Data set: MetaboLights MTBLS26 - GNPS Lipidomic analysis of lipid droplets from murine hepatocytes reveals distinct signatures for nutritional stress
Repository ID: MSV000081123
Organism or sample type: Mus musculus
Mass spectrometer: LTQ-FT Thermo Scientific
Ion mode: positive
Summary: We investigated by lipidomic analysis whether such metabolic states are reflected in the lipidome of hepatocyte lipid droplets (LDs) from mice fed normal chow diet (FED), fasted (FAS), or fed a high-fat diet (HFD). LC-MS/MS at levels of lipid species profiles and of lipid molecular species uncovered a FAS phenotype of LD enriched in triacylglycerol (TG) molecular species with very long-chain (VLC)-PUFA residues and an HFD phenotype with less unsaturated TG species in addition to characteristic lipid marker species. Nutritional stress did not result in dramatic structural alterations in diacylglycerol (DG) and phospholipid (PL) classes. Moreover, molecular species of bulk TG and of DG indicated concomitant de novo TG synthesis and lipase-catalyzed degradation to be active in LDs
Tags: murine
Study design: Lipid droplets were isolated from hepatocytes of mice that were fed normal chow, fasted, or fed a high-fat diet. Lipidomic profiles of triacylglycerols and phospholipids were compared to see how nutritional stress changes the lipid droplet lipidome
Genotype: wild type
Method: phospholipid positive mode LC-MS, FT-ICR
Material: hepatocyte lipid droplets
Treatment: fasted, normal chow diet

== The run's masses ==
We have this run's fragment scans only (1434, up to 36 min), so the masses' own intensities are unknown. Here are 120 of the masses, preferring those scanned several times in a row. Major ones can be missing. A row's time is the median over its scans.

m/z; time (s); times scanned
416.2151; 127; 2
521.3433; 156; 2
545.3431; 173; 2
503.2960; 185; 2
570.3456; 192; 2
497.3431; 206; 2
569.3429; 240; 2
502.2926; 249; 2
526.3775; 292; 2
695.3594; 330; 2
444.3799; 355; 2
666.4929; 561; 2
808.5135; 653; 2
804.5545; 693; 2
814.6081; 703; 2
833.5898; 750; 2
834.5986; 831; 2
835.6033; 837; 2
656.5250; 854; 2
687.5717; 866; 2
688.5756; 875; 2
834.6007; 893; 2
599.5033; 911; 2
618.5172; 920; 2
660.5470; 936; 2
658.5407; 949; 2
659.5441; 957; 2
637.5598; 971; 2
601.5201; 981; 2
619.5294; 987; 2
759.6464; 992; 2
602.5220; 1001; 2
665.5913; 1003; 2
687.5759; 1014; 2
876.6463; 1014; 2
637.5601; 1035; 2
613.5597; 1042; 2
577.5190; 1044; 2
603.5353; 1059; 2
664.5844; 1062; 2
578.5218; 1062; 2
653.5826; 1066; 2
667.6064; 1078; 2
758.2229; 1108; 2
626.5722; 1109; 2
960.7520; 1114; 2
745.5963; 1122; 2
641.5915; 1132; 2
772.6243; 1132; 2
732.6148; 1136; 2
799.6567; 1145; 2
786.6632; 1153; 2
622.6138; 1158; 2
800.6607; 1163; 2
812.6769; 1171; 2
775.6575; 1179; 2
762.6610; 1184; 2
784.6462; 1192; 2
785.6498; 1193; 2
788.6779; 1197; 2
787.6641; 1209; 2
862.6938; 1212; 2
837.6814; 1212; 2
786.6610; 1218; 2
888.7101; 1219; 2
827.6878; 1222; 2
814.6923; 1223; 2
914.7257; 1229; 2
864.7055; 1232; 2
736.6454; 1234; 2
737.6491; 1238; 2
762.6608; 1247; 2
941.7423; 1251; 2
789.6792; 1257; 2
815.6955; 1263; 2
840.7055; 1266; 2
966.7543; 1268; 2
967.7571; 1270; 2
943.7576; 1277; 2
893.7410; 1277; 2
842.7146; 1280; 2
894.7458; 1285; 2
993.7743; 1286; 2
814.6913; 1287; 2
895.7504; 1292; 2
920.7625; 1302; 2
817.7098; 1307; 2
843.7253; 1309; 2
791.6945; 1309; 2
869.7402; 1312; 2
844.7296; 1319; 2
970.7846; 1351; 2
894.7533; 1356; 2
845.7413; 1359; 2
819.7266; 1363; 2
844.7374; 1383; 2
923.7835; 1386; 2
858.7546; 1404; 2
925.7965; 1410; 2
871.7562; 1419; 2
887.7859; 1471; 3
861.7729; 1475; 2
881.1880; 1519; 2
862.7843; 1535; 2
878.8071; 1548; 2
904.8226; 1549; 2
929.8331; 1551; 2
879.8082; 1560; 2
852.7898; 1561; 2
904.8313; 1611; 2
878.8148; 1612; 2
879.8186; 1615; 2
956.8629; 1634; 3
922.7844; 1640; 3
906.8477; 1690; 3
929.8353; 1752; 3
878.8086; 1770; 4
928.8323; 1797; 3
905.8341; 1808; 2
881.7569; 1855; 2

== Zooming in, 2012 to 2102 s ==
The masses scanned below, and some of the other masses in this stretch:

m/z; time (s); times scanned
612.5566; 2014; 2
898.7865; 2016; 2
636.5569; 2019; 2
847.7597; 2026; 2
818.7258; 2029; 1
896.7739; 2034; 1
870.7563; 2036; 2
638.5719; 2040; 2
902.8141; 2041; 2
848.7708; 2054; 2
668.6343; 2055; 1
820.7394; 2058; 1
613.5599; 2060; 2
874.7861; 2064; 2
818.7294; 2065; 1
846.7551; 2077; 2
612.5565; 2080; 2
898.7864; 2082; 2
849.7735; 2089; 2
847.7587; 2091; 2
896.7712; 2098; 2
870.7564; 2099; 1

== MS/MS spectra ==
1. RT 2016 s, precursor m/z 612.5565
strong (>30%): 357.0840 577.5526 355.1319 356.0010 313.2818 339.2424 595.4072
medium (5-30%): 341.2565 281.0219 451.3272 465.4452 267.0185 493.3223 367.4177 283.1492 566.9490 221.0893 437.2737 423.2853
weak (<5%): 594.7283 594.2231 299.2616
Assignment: Best ion formula, uncertain: C37H74NO5+. A better scan would help confirm this. Some main peaks are unassigned, so the spectrum may be mixed.

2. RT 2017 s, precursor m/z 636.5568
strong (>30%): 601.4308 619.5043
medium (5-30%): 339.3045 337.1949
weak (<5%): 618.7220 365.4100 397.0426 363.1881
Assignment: Best ion formula, uncertain: C39H74NO5+. A better scan would help confirm this. Some main peaks are unassigned, so the spectrum may be mixed.

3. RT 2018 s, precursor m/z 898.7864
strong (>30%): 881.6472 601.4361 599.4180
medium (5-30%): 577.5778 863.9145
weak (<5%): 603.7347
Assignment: Best ion formula, uncertain: C57H104NO6+. A better scan would help confirm this. Some main peaks are unassigned, so the spectrum may be mixed.

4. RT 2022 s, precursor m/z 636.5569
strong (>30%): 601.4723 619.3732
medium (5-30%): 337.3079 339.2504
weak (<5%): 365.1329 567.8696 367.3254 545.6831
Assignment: Best ion formula, uncertain: C39H74NO5+. A better scan would help confirm this. Some main peaks are unassigned, so the spectrum may be mixed.

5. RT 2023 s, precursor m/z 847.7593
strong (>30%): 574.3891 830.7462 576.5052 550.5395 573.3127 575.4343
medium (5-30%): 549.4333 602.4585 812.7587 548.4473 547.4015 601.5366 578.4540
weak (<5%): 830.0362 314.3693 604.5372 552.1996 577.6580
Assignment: Best ion formula, uncertain: C53H100NO6+. What was isolated is the M+1 isotope of that ion.

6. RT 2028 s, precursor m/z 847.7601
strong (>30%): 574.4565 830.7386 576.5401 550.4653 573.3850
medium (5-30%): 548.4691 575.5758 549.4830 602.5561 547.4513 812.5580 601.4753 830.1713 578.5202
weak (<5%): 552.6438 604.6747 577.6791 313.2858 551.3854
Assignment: Best ion formula, uncertain: C53H100NO6+. What was isolated is the M+1 isotope of that ion. Estimated probability 0.60.

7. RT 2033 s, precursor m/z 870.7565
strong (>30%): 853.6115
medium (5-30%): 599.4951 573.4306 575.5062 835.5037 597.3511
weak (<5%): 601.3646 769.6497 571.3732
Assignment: Composition C55H100NO6+; not identified further. Some main peaks are unassigned, so the spectrum may be mixed.

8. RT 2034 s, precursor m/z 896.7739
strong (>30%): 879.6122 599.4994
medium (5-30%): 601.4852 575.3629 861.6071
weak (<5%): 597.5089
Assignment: Best ion formula, uncertain: C57H102NO6+. A better scan would help confirm this. Some main peaks are unassigned, so the spectrum may be mixed.

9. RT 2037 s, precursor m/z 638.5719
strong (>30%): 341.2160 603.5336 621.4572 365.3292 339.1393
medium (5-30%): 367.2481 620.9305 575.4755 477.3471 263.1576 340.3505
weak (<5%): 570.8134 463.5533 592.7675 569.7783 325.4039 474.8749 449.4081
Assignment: Best ion formula, uncertain: C39H76NO5+.

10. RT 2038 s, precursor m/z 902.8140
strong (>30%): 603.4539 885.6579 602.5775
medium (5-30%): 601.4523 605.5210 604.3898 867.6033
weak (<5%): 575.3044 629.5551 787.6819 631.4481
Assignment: Best ion formula, uncertain: C57H108NO6+. A better scan would help confirm this. Some main peaks are unassigned, so the spectrum may be mixed.

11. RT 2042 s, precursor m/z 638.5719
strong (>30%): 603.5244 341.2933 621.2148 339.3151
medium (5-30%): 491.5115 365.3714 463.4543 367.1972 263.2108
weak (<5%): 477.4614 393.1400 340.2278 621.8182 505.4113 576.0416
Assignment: Best ion formula, uncertain: C39H76NO5+. A better scan would help confirm this.

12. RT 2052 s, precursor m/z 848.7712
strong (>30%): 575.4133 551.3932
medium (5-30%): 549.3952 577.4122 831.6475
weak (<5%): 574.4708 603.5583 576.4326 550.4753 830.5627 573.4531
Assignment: Composition C53H102NO6+; not identified further. A better scan would help confirm this. Some main peaks are unassigned, so the spectrum may be mixed.

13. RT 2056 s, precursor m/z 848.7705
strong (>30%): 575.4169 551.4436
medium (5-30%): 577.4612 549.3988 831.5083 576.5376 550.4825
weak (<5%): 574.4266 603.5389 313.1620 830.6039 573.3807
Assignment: Best ion formula, uncertain: C53H102NO6+. A better scan would help confirm this. Some main peaks are unassigned, so the spectrum may be mixed.

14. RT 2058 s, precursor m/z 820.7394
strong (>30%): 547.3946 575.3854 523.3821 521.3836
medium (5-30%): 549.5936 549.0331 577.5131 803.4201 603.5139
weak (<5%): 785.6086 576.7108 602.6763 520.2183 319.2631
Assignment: Best ion formula, uncertain: C51H98NO6+. A better scan would help confirm this. Some main peaks are unassigned, so the spectrum may be mixed.

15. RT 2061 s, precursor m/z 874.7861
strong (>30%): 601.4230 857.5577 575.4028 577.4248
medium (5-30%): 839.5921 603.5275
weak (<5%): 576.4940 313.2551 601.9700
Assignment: Best ion formula, uncertain: C55H104NO6+. Some main peaks are unassigned, so the spectrum may be mixed.

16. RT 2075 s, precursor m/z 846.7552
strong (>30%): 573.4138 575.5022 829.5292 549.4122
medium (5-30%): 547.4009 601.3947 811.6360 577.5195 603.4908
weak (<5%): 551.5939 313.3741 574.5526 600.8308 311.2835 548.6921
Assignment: Best ion formula, uncertain: C53H100NO6+. Some main peaks are unassigned, so the spectrum may be mixed.

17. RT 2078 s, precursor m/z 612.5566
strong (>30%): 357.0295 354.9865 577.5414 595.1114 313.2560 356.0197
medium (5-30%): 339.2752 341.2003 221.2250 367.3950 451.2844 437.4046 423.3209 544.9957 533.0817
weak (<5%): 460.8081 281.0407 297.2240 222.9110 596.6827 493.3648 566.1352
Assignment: Best ion formula, uncertain: C37H74NO5+. A better scan would help confirm this. Some main peaks are unassigned, so the spectrum may be mixed.

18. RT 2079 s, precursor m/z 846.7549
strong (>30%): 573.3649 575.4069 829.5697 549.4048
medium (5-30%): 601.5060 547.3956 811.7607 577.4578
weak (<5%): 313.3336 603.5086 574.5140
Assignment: Best ion formula, uncertain: C53H100NO6+. A better scan would help confirm this. Some main peaks are unassigned, so the spectrum may be mixed.

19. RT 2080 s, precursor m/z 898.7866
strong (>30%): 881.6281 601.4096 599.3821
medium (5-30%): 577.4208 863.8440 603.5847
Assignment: Best ion formula, uncertain: C57H104NO6+. Some main peaks are unassigned, so the spectrum may be mixed.

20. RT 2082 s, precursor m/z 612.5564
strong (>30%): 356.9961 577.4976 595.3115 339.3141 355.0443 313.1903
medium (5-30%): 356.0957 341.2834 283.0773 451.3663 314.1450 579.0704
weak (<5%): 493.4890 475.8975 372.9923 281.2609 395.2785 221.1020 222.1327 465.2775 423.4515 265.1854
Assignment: Best ion formula, uncertain: C37H74NO5+. Some main peaks are unassigned, so the spectrum may be mixed.

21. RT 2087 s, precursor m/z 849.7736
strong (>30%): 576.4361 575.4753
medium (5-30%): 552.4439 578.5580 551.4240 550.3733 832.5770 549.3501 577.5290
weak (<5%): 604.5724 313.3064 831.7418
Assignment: Best ion formula, uncertain: C53H102NO6+. What was isolated is the M+1 isotope of that ion.

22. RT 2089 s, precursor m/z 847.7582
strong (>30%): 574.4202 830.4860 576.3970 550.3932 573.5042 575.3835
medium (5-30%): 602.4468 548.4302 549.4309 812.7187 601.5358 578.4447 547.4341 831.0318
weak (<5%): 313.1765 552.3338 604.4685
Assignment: Best ion formula, uncertain: C53H100NO6+. What was isolated is the M+1 isotope of that ion.

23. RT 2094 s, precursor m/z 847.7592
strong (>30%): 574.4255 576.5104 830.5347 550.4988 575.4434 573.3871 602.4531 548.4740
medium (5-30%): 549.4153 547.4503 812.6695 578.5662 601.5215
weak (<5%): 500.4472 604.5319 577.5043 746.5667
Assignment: Best ion formula, uncertain: C53H100NO6+. What was isolated is the M+1 isotope of that ion.

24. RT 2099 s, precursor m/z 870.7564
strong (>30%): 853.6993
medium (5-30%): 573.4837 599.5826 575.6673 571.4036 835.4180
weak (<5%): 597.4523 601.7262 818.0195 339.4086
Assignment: Best ion formula, uncertain: C55H100NO6+. Some main peaks are unassigned, so the spectrum may be mixed.

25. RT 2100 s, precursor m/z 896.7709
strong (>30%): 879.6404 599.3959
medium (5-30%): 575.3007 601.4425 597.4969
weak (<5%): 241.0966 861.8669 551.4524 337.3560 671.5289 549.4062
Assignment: Best ion formula, uncertain: C57H102NO6+. Some main peaks are unassigned, so the spectrum may be mixed.

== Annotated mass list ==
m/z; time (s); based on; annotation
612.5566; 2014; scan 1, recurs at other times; tentatively C37H74NO5+ (the spectrum may be mixed) (perhaps background, or a peak's tail)
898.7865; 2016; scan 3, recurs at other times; tentatively C57H104NO6+ (the spectrum may be mixed) (perhaps background, or a peak's tail)
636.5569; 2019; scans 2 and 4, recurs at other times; tentatively C39H74NO5+ (the spectrum may be mixed) (perhaps background, or a peak's tail)
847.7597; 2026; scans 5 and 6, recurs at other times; perhaps an isotope peak of C53H100NO6+ (perhaps background, or a peak's tail)
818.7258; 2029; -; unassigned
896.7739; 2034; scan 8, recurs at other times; tentatively C57H102NO6+ (the spectrum may be mixed) (perhaps background, or a peak's tail)
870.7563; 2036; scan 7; probably C55H100NO6+ (the spectrum may be mixed)
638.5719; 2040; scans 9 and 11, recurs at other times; tentatively C39H76NO5+ (perhaps background, or a peak's tail)
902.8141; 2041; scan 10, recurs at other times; tentatively C57H108NO6+ (the spectrum may be mixed) (perhaps background, or a peak's tail)
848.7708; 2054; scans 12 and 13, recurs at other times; probably C53H102NO6+ (the spectrum may be mixed) (perhaps background, or a peak's tail)
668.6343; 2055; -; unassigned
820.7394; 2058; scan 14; tentatively C51H98NO6+ (the spectrum may be mixed)
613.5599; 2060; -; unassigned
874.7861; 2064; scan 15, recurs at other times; tentatively C55H104NO6+ (the spectrum may be mixed) (perhaps background, or a peak's tail)
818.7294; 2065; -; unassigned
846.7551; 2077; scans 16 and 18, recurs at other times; tentatively C53H100NO6+ (the spectrum may be mixed) (perhaps background, or a peak's tail)
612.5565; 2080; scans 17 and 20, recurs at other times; tentatively C37H74NO5+ (the spectrum may be mixed) (perhaps background, or a peak's tail)
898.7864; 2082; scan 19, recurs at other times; tentatively C57H104NO6+ (the spectrum may be mixed) (perhaps background, or a peak's tail)
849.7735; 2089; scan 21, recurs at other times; perhaps an isotope peak of C53H102NO6+ (perhaps background, or a peak's tail)
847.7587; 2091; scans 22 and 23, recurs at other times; perhaps an isotope peak of C53H100NO6+ (perhaps background, or a peak's tail)
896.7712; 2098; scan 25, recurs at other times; tentatively C57H102NO6+ (the spectrum may be mixed) (perhaps background, or a peak's tail)
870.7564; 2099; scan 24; tentatively C55H100NO6+ (the spectrum may be mixed)